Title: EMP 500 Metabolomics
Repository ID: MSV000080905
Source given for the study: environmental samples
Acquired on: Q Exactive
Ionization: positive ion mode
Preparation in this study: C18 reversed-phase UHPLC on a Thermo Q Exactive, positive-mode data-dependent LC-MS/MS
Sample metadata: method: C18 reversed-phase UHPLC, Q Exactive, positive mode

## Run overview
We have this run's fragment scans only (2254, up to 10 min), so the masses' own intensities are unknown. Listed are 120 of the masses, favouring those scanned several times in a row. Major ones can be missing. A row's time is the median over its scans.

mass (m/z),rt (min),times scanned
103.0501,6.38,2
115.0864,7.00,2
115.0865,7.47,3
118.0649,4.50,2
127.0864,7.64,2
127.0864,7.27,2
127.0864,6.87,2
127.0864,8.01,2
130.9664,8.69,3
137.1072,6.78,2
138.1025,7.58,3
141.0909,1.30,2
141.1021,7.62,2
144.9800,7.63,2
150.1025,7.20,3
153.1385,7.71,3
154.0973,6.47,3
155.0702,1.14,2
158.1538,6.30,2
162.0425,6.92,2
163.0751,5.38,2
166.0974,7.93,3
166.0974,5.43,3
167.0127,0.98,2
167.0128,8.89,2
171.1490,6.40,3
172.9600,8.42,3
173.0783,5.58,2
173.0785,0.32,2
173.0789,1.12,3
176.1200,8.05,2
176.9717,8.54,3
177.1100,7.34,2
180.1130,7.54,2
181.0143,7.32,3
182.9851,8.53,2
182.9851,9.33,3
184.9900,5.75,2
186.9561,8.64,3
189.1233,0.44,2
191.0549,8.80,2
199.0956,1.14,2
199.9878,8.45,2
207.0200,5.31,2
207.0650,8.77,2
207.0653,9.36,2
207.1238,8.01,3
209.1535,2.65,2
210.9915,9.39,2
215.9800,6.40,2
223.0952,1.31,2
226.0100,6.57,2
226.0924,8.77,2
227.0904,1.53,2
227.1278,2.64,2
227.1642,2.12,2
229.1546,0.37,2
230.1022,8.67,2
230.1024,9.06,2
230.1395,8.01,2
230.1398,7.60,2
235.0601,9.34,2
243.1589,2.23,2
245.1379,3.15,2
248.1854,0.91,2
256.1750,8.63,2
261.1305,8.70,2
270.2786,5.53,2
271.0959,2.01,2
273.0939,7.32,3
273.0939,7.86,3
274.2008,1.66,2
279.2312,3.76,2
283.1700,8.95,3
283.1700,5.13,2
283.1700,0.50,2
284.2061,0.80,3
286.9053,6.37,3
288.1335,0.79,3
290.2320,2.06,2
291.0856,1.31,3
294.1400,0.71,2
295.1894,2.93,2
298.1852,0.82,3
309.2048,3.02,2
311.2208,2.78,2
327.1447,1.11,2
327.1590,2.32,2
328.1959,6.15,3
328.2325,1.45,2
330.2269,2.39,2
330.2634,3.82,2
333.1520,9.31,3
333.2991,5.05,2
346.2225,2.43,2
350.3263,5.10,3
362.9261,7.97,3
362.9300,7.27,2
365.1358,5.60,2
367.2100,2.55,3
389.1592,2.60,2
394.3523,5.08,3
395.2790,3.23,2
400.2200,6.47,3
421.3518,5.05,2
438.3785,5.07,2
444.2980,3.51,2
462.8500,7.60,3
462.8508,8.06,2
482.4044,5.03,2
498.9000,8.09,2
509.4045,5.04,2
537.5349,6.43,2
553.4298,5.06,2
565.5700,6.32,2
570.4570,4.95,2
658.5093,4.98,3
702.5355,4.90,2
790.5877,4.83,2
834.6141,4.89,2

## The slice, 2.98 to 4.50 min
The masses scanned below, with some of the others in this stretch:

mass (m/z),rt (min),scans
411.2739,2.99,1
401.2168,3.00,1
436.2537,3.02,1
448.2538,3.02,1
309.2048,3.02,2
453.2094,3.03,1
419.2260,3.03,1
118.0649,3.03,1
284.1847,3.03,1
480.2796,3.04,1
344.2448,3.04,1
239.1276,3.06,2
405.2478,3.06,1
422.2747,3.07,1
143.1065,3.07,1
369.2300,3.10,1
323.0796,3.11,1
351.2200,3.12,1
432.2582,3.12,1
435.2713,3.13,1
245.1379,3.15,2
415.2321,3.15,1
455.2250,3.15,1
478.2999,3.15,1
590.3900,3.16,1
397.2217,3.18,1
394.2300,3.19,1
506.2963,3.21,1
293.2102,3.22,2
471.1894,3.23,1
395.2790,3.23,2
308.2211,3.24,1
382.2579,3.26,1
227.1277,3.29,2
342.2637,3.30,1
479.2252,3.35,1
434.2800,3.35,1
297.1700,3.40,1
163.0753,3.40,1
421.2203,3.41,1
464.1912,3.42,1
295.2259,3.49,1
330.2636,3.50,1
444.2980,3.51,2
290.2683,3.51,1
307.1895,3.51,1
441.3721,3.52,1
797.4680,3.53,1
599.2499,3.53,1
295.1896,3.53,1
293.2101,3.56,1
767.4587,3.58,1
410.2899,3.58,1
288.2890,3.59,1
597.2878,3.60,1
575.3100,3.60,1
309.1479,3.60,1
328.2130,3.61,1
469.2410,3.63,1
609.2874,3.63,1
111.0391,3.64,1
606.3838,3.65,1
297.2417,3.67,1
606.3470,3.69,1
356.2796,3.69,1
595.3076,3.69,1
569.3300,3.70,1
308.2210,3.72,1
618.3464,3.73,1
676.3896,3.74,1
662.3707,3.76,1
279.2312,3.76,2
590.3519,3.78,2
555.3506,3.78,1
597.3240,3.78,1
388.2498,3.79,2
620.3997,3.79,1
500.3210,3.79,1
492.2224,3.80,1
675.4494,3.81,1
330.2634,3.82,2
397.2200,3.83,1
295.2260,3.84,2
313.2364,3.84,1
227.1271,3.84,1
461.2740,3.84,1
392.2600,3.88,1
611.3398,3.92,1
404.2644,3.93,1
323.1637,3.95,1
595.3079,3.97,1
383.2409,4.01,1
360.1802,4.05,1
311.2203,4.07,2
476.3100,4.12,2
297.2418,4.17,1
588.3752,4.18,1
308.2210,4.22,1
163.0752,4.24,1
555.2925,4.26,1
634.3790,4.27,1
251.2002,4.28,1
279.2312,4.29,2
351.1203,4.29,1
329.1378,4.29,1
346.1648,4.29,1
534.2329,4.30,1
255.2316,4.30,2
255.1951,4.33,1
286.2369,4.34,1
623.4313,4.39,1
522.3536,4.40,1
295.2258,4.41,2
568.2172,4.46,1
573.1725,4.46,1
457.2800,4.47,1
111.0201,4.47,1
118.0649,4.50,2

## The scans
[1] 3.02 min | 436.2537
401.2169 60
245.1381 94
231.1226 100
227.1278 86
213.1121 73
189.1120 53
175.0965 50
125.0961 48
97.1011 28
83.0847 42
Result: Tentative composition C20H38NO9+.
Annotated peaks: 401.2169 C20H33O8+ (loss of H2O + NH3); 245.1381 C12H21O5+; 231.1226 C11H19O5+; 227.1278 C12H19O4+; 213.1121 C11H17O4+; 189.1120 C9H17O4+; 175.0965 C8H15O4+; 125.0961 C8H13O+; 97.1011 C7H13+; 83.0847 C6H11+

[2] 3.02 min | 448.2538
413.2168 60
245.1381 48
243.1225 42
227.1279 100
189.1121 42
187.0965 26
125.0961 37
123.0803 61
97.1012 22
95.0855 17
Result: Tentative composition C21H38NO9+.
Annotated peaks: 413.2168 C21H33O8+ (loss of H2O + NH3); 245.1381 C12H21O5+; 243.1225 C12H19O5+; 227.1279 C12H19O4+; 189.1121 C9H17O4+; 187.0965 C9H15O4+; 125.0961 C8H13O+; 123.0803 C8H11O+; 97.1012 C7H13+; 95.0855 C7H11+

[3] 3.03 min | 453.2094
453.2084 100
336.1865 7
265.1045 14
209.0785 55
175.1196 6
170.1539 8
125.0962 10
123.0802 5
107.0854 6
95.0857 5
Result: Ion C21H34NaO9+, likely [M+Na]+ of C21H34O9; structure open. (p = 0.85).
Annotated peaks: 453.2084 C21H34NaO9+ precursor; 265.1045 C12H18NaO5+; 209.0785 C9H14NaO4+; 125.0962 C8H13O+; 123.0802 C8H11O+; 107.0854 C8H11+; 95.0857 C7H11+

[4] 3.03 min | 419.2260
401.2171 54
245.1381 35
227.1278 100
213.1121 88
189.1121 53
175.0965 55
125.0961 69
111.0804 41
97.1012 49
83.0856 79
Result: Tentative composition C20H35O9+.
Annotated peaks: 401.2171 C20H33O8+ (loss of H2O); 245.1381 C12H21O5+; 227.1278 C12H19O4+; 213.1121 C11H17O4+; 189.1121 C9H17O4+; 175.0965 C8H15O4+; 125.0961 C8H13O+; 111.0804 C7H11O+; 97.1012 C7H13+; 83.0856 C6H11+

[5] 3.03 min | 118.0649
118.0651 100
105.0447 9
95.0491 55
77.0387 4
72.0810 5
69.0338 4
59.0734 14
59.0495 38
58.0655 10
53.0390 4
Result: The ion is C8H8N+. A better scan would help confirm this.

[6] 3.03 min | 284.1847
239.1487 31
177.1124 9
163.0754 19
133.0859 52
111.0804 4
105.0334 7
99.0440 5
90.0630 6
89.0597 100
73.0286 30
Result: Tentative composition C15H26NO4+. A better scan would help confirm this. (p = 0.87).
Annotated peaks: 111.0804 C7H11O+; 105.0334 C7H5O+; 99.0440 C5H7O2+; 73.0286 C3H5O2+

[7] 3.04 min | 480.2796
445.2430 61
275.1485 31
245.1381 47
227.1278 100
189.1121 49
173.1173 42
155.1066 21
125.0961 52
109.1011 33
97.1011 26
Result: Tentative composition C22H42NO10+.
Annotated peaks: 445.2430 C22H37O9+ (loss of H2O + NH3); 275.1485 C13H23O6+; 245.1381 C12H21O5+; 227.1278 C12H19O4+; 189.1121 C9H17O4+; 173.1173 C9H17O3+; 155.1066 C9H15O2+; 125.0961 C8H13O+; 109.1011 C8H13+; 97.1011 C7H13+

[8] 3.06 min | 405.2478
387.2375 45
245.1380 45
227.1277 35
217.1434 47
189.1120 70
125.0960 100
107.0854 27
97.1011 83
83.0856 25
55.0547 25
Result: Tentative composition C20H37O8+.
Annotated peaks: 387.2375 C20H35O7+ (loss of H2O); 245.1380 C12H21O5+; 227.1277 C12H19O4+; 217.1434 C11H21O4+; 189.1120 C9H17O4+; 125.0960 C8H13O+; 107.0854 C8H11+; 97.1011 C7H13+; 83.0856 C6H11+; 55.0547 C4H7+

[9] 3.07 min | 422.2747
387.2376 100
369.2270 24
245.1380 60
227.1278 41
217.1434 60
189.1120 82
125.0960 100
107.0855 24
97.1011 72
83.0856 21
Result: Tentative composition C20H40NO8+.
Annotated peaks: 387.2376 C20H35O7+ (loss of H2O + NH3); 369.2270 C20H33O6+ (loss of 2 H2O + NH3); 245.1380 C12H21O5+; 227.1278 C12H19O4+; 217.1434 C11H21O4+; 189.1120 C9H17O4+; 125.0960 C8H13O+; 107.0855 C8H11+; 97.1011 C7H13+; 83.0856 C6H11+

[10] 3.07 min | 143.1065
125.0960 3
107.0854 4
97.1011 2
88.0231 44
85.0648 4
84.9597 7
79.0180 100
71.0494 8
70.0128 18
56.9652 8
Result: Ion C8H15O2+, likely [M+H]+ of C8H14O2; structure open. Some main peaks are unassigned, so the spectrum may be mixed.

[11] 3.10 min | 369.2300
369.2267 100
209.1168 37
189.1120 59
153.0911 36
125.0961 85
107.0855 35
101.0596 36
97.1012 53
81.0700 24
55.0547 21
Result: Low-mass fragments fit 125.0961 C8H13O+, 107.0855 C8H11+, 101.0596 C5H9O2+, 97.1012 C7H13+, 81.0700 C6H9+, 55.0547 C4H7+.

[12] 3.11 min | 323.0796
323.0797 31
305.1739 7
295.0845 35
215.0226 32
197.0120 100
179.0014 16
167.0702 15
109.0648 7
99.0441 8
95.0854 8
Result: Likely metal adduct ion. A better scan would help confirm this. (p = 0.68)

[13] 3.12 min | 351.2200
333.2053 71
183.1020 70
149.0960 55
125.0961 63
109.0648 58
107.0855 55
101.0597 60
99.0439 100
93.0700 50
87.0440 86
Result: Low-mass fragments fit 149.0960 C10H13O+, 125.0961 C8H13O+, 109.0648 C7H9O+, 107.0855 C8H11+, 101.0597 C5H9O2+, 99.0439 C5H7O2+, 93.0700 C7H9+, 87.0440 C4H7O2+.

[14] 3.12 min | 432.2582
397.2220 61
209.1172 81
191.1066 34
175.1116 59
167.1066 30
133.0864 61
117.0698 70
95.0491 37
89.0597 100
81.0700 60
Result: Ion C21H38NO8+, likely [M+NH4]+ of C21H34O8; structure open. A better scan would help confirm this. (p = 0.92).
Annotated peaks: 397.2220 C21H33O7+ (loss of H2O + NH3); 209.1172 C12H17O3+; 191.1066 C12H15O2+; 175.1116 C12H15O+; 167.1066 C10H15O2+; 133.0864 C6H13O3+; 117.0698 C9H9+; 95.0491 C6H7O+; 89.0597 C4H9O2+; 81.0700 C6H9+

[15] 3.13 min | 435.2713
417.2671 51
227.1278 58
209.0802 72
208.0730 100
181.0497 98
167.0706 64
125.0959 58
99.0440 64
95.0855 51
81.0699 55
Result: Low-mass fragments fit 99.0440 C5H7O2+, 95.0855 C7H11+, 81.0699 C6H9+.

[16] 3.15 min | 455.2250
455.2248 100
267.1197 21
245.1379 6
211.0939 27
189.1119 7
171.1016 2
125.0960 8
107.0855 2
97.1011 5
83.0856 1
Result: Tentative composition C21H36NaO9+.
Annotated peaks: 455.2248 C21H36NaO9+ precursor; 267.1197 C12H20NaO5+; 245.1379 C12H21O5+; 211.0939 C9H16NaO4+; 189.1119 C9H17O4+; 171.1016 C9H15O3+; 125.0960 C8H13O+; 107.0855 C8H11+; 97.1011 C7H13+; 83.0856 C6H11+

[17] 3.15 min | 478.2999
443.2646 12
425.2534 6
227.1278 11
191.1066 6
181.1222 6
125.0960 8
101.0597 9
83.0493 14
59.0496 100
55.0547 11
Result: Ion C23H44NO9+, likely [M+NH4]+ of C23H40O9; structure open. (p = 0.86).
Annotated peaks: 443.2646 C23H39O8+ (loss of H2O + NH3); 425.2534 C23H37O7+ (loss of 2 H2O + NH3); 227.1278 C12H19O4+; 191.1066 C12H15O2+; 181.1222 C11H17O2+; 125.0960 C8H13O+; 101.0597 C5H9O2+; 83.0493 C5H7O+; 59.0496 C3H7O+; 55.0547 C4H7+

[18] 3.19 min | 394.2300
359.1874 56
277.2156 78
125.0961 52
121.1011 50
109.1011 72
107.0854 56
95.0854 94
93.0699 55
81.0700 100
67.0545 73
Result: Low-mass fragments fit 125.0961 C8H13O+, 121.1011 C9H13+, 109.1011 C8H13+, 107.0854 C8H11+, 95.0854 C7H11+, 93.0699 C7H9+, 81.0700 C6H9+, 67.0545 C5H7+.

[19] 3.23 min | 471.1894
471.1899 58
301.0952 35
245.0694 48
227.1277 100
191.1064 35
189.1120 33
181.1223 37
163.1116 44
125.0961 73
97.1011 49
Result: Low-mass fragments fit 163.1116 C11H15O+, 125.0961 C8H13O+, 97.1011 C7H13+. Formula candidates: C21H32N2O8P+ 0.12.

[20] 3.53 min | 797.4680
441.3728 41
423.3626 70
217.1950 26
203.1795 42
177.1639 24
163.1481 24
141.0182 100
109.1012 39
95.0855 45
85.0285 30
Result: Tentatively Soyasaponin III, CC1(C)CC(O)C2(C)CCC3(C)C(=CCC4C5(C)CCC(OC6OC(C(=O)O)C(O)C(O)C6OC6OC(CO)C(O)C(O)C6O)C(C)(CO)C5CCC43C)C2C1 or a related isomer (C42H68O14, [M+H]+). (p = 0.52).
Chance of each structure for C42H68O14 [M+H]+: Soyasaponin III, CC1(C)CC(O)C2(C)CCC3(C)C(=CCC4C5(C)CCC(OC6OC(C(=O)O)C(O)C(O)C6OC6OC(CO)C(O)C(O)C6O)C(C)(CO)C5CCC43C)C2C1 (0.29); none of these (0.71)
Annotated peaks: 441.3728 C30H49O2+; 423.3626 C30H47O+; 217.1950 C16H25+; 203.1795 C15H23+; 177.1639 C13H21+; 163.1481 C12H19+; 141.0182 C6H5O4+; 109.1012 C8H13+; 95.0855 C7H11+; 85.0285 C4H5O2+

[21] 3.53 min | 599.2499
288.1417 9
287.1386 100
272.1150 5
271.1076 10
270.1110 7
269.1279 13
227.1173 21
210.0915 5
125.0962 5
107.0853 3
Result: Tentative composition C33H35N4O7+. (p = 0.74).
Annotated peaks: 287.1386 C16H19N2O3+; 271.1076 C15H15N2O3+; 269.1279 C16H17N2O2+; 227.1173 C14H15N2O+; 210.0915 C14H12NO+; 125.0962 C8H13O+

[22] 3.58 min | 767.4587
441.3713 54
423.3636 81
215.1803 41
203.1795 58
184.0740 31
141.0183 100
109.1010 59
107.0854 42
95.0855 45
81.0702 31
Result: Low-mass fragments fit 141.0183 C6H5O4+, 109.1010 C8H13+, 107.0854 C8H11+, 95.0855 C7H11+, 81.0702 C6H9+.

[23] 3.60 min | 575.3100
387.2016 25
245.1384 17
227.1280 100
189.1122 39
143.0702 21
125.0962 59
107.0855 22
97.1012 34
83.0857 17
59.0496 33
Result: Low-mass fragments fit 143.0702 C7H11O3+, 125.0962 C8H13O+, 107.0855 C8H11+, 97.1012 C7H13+, 83.0857 C6H11+, 59.0496 C3H7O+.

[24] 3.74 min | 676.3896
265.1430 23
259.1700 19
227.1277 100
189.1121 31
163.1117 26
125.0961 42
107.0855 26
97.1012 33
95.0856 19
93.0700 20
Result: Formula candidates: C33H58NO13+ 0.58. Top candidate: [M+NH4]+ of C33H54O13. Under C33H58NO13+: fragment formulas: 265.1430 C15H21O4+, 259.1700 C17H23O2+, 227.1277 C12H19O4+, 189.1121 C9H17O4+, 163.1117 C11H15O+, 125.0961 C8H13O+, 107.0855 C8H11+, 97.1012 C7H13+, 95.0856 C7H11+, 93.0700 C7H9+.

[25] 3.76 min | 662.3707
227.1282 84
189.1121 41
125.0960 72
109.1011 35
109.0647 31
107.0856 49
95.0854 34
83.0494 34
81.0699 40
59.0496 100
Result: Tentative composition C32H56NO13+. A better scan would help confirm this. (p = 0.52).
Annotated peaks: 227.1282 C12H19O4+; 189.1121 C9H17O4+; 125.0960 C8H13O+; 109.1011 C8H13+; 109.0647 C7H9O+; 107.0856 C8H11+; 95.0854 C7H11+; 83.0494 C5H7O+; 81.0699 C6H9+; 59.0496 C3H7O+

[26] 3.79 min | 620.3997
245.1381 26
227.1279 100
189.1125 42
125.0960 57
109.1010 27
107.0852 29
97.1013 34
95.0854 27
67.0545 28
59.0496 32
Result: Formula candidates: C31H58NO11+ 0.57. Top candidate: [M+NH4]+ of C31H54O11. Under C31H58NO11+: fragments: 245.1381 C12H21O5+, 227.1279 C12H19O4+, 189.1125 C9H17O4+, 125.0960 C8H13O+, 109.1010 C8H13+, 107.0852 C8H11+, 97.1013 C7H13+, 95.0854 C7H11+, 67.0545 C5H7+, 59.0496 C3H7O+.

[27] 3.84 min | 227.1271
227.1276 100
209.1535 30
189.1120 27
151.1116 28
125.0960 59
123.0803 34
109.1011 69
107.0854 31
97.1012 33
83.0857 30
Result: Ion C12H19O4+, likely [M+H]+ of C12H18O4; structure open. (p = 0.74).
Annotated peaks: 227.1276 C12H19O4+ precursor; 189.1120 C9H17O4+ (loss of C3H2); 151.1116 C10H15O+ (loss of C2H4O3); 125.0960 C8H13O+; 123.0803 C8H11O+; 109.1011 C8H13+; 107.0854 C8H11+; 97.1012 C7H13+; 83.0857 C6H11+

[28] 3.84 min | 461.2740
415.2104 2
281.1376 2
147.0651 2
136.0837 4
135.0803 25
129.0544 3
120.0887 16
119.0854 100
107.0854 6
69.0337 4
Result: Tentative composition C23H41O9+. This ion alone may not settle the call. (p = 0.66).
Annotated peaks: 135.0803 C9H11O+; 119.0854 C9H11+; 107.0854 C8H11+; 69.0337 C4H5O+

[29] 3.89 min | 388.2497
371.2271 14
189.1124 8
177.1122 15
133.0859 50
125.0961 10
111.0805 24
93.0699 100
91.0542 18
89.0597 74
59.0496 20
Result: Low-mass fragments fit 133.0859 C6H13O3+, 125.0961 C8H13O+, 111.0805 C7H11O+, 93.0699 C7H9+, 91.0542 C7H7+, 89.0597 C4H9O2+, 59.0496 C3H7O+. Often a marker: 133.0859 (polyethylene glycol unit), 91.0542 (benzyl or tropylium), 89.0597 (polyethylene glycol unit); isomers are possible. Formula candidates: C20H38NO4S+ 0.14.

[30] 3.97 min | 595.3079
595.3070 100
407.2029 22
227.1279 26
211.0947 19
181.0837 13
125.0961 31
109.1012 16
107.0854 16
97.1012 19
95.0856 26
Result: Low-mass fragments fit 125.0961 C8H13O+, 109.1012 C8H13+, 107.0854 C8H11+, 97.1012 C7H13+, 95.0856 C7H11+. Formula candidates: C29H48NaO11+ 0.10.

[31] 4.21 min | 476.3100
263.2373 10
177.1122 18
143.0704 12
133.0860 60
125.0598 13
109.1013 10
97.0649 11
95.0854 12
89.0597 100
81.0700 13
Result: Low-mass fragments fit 143.0704 C7H11O3+, 133.0860 C6H13O3+, 125.0598 C7H9O2+, 109.1013 C8H13+, 97.0649 C6H9O+, 95.0854 C7H11+, 89.0597 C4H9O2+, 81.0700 C6H9+. Often a marker: 133.0860 (polyethylene glycol unit), 89.0597 (polyethylene glycol unit); isomers are possible.

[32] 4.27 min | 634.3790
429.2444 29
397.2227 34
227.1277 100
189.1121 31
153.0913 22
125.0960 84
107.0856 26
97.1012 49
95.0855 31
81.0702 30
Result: Ion C31H56NO12+, likely [M+NH4]+ of C31H52O12; structure open. (p = 0.96).
Annotated peaks: 397.2227 C21H33O7+; 227.1277 C12H19O4+; 189.1121 C9H17O4+; 153.0913 C9H13O2+; 125.0960 C8H13O+; 107.0856 C8H11+; 97.1012 C7H13+; 95.0855 C7H11+; 81.0702 C6H9+

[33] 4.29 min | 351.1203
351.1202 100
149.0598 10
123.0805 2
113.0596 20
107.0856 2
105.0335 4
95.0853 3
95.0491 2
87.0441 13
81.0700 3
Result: Ion C19H20NaO5+, likely [M+Na]+ of C19H20O5; structure open. (p = 0.92). Class: Benzene and substituted derivatives. This ion alone may not settle the call.
Annotated peaks: 351.1202 C19H20NaO5+ precursor; 149.0598 C9H9O2+; 123.0805 C8H11O+; 113.0596 C6H9O2+; 107.0856 C8H11+; 105.0335 C7H5O+; 95.0853 C7H11+; 95.0491 C6H7O+; 87.0441 C4H7O2+; 81.0700 C6H9+

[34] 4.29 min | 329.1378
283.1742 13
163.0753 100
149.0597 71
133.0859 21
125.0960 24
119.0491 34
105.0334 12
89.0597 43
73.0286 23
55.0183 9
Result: Elutes with scan 33, and the two masses fit one molecule, C19H20O5, as [M+Na]+ there and [M+H]+ here. The ion is then C19H21O5+.
Annotated peaks: 163.0753 C10H11O2+; 149.0597 C9H9O2+; 125.0960 C8H13O+; 119.0491 C8H7O+; 105.0334 C7H5O+; 73.0286 C3H5O2+; 55.0183 C3H3O+

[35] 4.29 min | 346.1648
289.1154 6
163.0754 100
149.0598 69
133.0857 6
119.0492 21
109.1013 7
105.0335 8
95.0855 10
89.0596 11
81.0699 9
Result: Appears at about the same time as scan 33, and together they fit one molecule, C19H20O5, as [M+Na]+ there and [M+NH4]+ here. So this ion is probably C19H24NO5+.
Chance of each structure for C19H20O5 [M+NH4]+: 2-(2-benzoyloxyethoxy)ethyl 4-methylbenzoate, Cc1ccc(C(=O)OCCOCCOC(=O)c2ccccc2)cc1 (0.39); Cc1cccc(C(=O)OCCOCCOC(=O)c2ccccc2)c1 (in silico) (0.04); none of these (0.57)
Annotated peaks: 163.0754 C10H11O2+; 149.0598 C9H9O2+; 119.0492 C8H7O+; 109.1013 C8H13+; 105.0335 C7H5O+; 95.0855 C7H11+; 81.0699 C6H9+

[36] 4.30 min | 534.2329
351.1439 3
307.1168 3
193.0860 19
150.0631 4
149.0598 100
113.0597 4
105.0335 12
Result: Ion C27H36NO10+, likely [M+NH4]+ of C27H32O10; structure open. (p = 0.97).
Chance of each structure for C27H32O10 [M+NH4]+: O=C(CCCC(=O)OCCOCCOC(=O)c1ccccc1)OCCOCCOC(=O)c1ccccc1 (in silico) (0.20); none of these (0.80)
Annotated peaks: 193.0860 C11H13O3+; 149.0598 C9H9O2+; 105.0335 C7H5O+

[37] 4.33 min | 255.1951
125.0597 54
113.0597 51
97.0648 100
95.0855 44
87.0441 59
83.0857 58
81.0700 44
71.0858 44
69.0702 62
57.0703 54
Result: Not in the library, but it fragments like FA 14:1 offset by +27.9949 = +CO. That gives C15H26O3 ([M+H]+). The link is tentative.
Annotated peaks: 125.0597 C7H9O2+; 113.0597 C6H9O2+; 97.0648 C6H9O+; 95.0855 C7H11+; 87.0441 C4H7O2+; 83.0857 C6H11+; 81.0700 C6H9+; 71.0858 C5H11+; 69.0702 C5H9+; 57.0703 C4H9+

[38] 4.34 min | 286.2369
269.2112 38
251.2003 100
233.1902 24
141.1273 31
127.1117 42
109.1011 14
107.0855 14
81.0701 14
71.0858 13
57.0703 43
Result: The ion is C16H32NO3+. (p = 1.00).
Annotated peaks: 269.2112 C16H29O3+ (loss of NH3); 251.2003 C16H27O2+ (loss of H2O + NH3); 233.1902 C16H25O+ (loss of 2 H2O + NH3); 141.1273 C9H17O+; 127.1117 C8H15O+; 109.1011 C8H13+; 107.0855 C8H11+; 81.0701 C6H9+; 71.0858 C5H11+; 57.0703 C4H9+

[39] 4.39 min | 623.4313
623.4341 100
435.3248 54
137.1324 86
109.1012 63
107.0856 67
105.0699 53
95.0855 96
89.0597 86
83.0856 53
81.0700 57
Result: The ion is C39H59O6+. (p = 0.97).
Annotated peaks: 623.4341 C39H59O6+ precursor; 435.3248 C30H43O2+; 137.1324 C10H17+; 109.1012 C8H13+; 107.0856 C8H11+; 105.0699 C8H9+; 95.0855 C7H11+; 83.0856 C6H11+; 81.0700 C6H9+

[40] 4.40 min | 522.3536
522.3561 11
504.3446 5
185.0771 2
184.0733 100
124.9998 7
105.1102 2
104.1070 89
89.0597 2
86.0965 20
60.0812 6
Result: Level 3: LPC 18:1 | C26H52NO7P | [M+H]+. Double-bond position and branching are not determined.
Annotated peaks: 522.3561 C26H53NO7P+ precursor; 504.3446 C26H51NO6P+ (loss of H2O); 184.0733 C5H15NO4P+; 124.9998 C2H6O4P+; 104.1070 C5H14NO+; 86.0965 C5H12N+; 60.0812 C3H10N+

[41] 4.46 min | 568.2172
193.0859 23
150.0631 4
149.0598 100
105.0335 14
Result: Ion C30H34NO10+, likely [M+NH4]+ of C30H30O10; structure open. (p = 0.99).
Chance of each structure for C30H30O10 [M+NH4]+: O=C(OCCOCCOC(=O)c1ccccc1C(=O)OCCOCCOC(=O)c1ccccc1)c1ccccc1 (in silico) (0.19); none of these (0.81)
Annotated peaks: 193.0859 C11H13O3+; 149.0598 C9H9O2+; 105.0335 C7H5O+

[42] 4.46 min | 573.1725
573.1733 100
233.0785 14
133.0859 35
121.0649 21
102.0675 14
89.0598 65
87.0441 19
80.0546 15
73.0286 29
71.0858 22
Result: Comes out with scan 41, and together they fit one molecule, C30H30O10, as [M+NH4]+ there and [M+Na]+ here. So this ion is probably C30H30NaO10+.
Annotated peaks: 573.1733 C30H30NaO10+ precursor; 233.0785 C11H14NaO4+; 133.0859 C6H13O3+; 121.0649 C8H9O+; 89.0598 C4H9O2+; 87.0441 C4H7O2+; 73.0286 C3H5O2+; 71.0858 C5H11+

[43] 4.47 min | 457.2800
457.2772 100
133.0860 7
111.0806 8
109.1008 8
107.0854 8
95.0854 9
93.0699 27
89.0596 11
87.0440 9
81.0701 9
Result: Formula candidates: C24H41O8+ 0.78. Under C24H41O8+: peaks explained: 133.0860 C6H13O3+, 111.0806 C7H11O+, 109.1008 C8H13+, 107.0854 C8H11+, 95.0854 C7H11+, 93.0699 C7H9+, 89.0596 C4H9O2+, 87.0440 C4H7O2+, 81.0701 C6H9+.

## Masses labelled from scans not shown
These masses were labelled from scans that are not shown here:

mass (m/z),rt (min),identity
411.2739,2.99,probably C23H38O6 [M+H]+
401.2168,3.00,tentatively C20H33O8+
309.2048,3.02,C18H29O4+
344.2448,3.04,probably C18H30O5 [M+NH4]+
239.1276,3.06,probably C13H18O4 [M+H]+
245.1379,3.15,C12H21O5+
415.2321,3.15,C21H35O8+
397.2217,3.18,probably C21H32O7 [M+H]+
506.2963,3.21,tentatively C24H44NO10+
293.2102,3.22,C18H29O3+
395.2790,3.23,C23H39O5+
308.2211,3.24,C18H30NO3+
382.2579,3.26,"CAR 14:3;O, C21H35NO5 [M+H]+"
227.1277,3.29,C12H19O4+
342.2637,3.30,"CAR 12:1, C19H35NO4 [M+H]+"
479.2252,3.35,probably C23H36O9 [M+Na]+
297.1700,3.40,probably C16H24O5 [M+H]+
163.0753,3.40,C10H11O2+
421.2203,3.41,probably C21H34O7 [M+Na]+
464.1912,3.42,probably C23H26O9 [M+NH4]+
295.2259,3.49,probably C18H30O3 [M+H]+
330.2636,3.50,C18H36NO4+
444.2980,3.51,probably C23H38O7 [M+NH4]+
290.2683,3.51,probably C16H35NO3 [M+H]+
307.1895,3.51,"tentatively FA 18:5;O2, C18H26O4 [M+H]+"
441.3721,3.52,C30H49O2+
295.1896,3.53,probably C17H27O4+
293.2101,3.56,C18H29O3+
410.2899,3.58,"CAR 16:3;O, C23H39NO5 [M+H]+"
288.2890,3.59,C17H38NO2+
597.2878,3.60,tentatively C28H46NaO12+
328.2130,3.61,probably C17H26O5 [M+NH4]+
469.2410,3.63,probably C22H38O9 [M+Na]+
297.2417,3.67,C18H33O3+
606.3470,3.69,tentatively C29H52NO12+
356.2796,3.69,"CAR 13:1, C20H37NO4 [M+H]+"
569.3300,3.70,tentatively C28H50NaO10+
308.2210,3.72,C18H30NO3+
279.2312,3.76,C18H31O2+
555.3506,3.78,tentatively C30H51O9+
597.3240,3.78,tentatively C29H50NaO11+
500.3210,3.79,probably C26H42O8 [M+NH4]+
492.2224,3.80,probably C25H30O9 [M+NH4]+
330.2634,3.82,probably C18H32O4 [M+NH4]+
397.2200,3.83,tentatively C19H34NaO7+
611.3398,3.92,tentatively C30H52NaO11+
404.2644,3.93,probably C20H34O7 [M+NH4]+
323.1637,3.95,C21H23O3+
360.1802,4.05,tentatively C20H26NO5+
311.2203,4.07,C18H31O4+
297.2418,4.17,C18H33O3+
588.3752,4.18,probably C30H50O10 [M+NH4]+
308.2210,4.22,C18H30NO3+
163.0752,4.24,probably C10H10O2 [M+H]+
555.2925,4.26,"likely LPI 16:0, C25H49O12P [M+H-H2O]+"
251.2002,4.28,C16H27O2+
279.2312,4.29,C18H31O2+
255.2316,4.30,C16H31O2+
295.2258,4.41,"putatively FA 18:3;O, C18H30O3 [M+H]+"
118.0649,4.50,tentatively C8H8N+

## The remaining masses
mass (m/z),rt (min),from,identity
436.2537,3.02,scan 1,tentatively C20H38NO9+
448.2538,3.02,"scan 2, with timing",probably [M+NH4]+ of the molecule that gives 453.2094 (C21H34O9)
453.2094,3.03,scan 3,probably C21H34O9 [M+Na]+
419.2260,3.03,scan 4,tentatively C20H35O9+
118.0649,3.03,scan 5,probably C8H8N+
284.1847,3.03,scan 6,tentatively C15H26NO4+
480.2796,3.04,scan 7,tentatively C22H42NO10+
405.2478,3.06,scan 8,tentatively C20H37O8+
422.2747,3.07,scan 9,tentatively C20H40NO8+
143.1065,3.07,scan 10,probably C8H14O2 [M+H]+ (the spectrum may be mixed)
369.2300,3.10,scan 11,unassigned
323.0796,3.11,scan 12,probably a metal adduct ion
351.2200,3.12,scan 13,unassigned
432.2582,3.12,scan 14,probably C21H34O8 [M+NH4]+
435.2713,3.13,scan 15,unassigned
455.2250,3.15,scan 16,tentatively C21H36NaO9+
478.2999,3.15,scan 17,probably C23H40O9 [M+NH4]+
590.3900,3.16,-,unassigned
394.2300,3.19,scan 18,unassigned
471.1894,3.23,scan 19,unassigned
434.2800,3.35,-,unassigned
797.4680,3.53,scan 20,"tentatively Soyasaponin III or an isomer, C42H68O14 [M+H]+"
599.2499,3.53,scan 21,tentatively C33H35N4O7+
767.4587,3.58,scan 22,unassigned
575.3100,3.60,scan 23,unassigned
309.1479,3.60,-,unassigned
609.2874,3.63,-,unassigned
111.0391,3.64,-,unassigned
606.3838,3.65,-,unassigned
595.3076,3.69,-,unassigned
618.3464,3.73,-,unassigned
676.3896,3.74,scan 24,unassigned
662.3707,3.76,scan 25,tentatively C32H56NO13+
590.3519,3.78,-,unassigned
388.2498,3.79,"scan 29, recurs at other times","unassigned (perhaps background, or a peak's tail)"
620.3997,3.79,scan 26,unassigned
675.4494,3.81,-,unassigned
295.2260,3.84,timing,probably [M+H-H2O]+ of the molecule that gives 330.2634 (C18H32O4)
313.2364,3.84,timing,probably [M+H]+ of the molecule that gives 330.2634 (C18H32O4)
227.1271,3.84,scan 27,probably C12H18O4 [M+H]+
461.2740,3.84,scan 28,tentatively C23H41O9+
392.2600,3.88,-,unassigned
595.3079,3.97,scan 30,unassigned
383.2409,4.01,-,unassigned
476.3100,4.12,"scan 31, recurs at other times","unassigned (perhaps background, or a peak's tail)"
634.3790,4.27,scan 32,probably C31H52O12 [M+NH4]+
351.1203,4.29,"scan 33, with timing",probably [M+Na]+ of the molecule that gives 329.1378 (C19H20O5)
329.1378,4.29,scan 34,probably C19H20O5 [M+H]+
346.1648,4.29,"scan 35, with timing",probably [M+NH4]+ of the molecule that gives 329.1378 (C19H20O5)
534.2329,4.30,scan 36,probably C27H32O10 [M+NH4]+
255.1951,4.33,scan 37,probably C15H26O3 [M+H]+
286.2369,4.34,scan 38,C16H32NO3+
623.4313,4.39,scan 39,C39H59O6+
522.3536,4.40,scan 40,"LPC 18:1, C26H52NO7P [M+H]+"
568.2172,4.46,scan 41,probably C30H30O10 [M+NH4]+
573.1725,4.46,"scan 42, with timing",probably [M+Na]+ of the molecule that gives 568.2172 (C30H30O10)
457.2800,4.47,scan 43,unassigned
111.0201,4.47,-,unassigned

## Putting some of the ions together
- At 3.03 min, 2 masses probably come from one molecule, C21H34O9: 453.2094 [M+Na]+ and 448.2538 [M+NH4]+.
- At 3.82 min, 3 masses probably come from one molecule, C18H32O4: 330.2634 [M+NH4]+, 313.2364 [M+H]+ and 295.2260 [M+H-H2O]+.
- At 4.29 min, 3 masses probably come from one molecule, C19H20O5: 329.1378 [M+H]+, 351.1203 [M+Na]+ and 346.1648 [M+NH4]+.
- At 4.46 min, 2 masses probably come from one molecule, C30H30O10: 568.2172 [M+NH4]+ and 573.1725 [M+Na]+.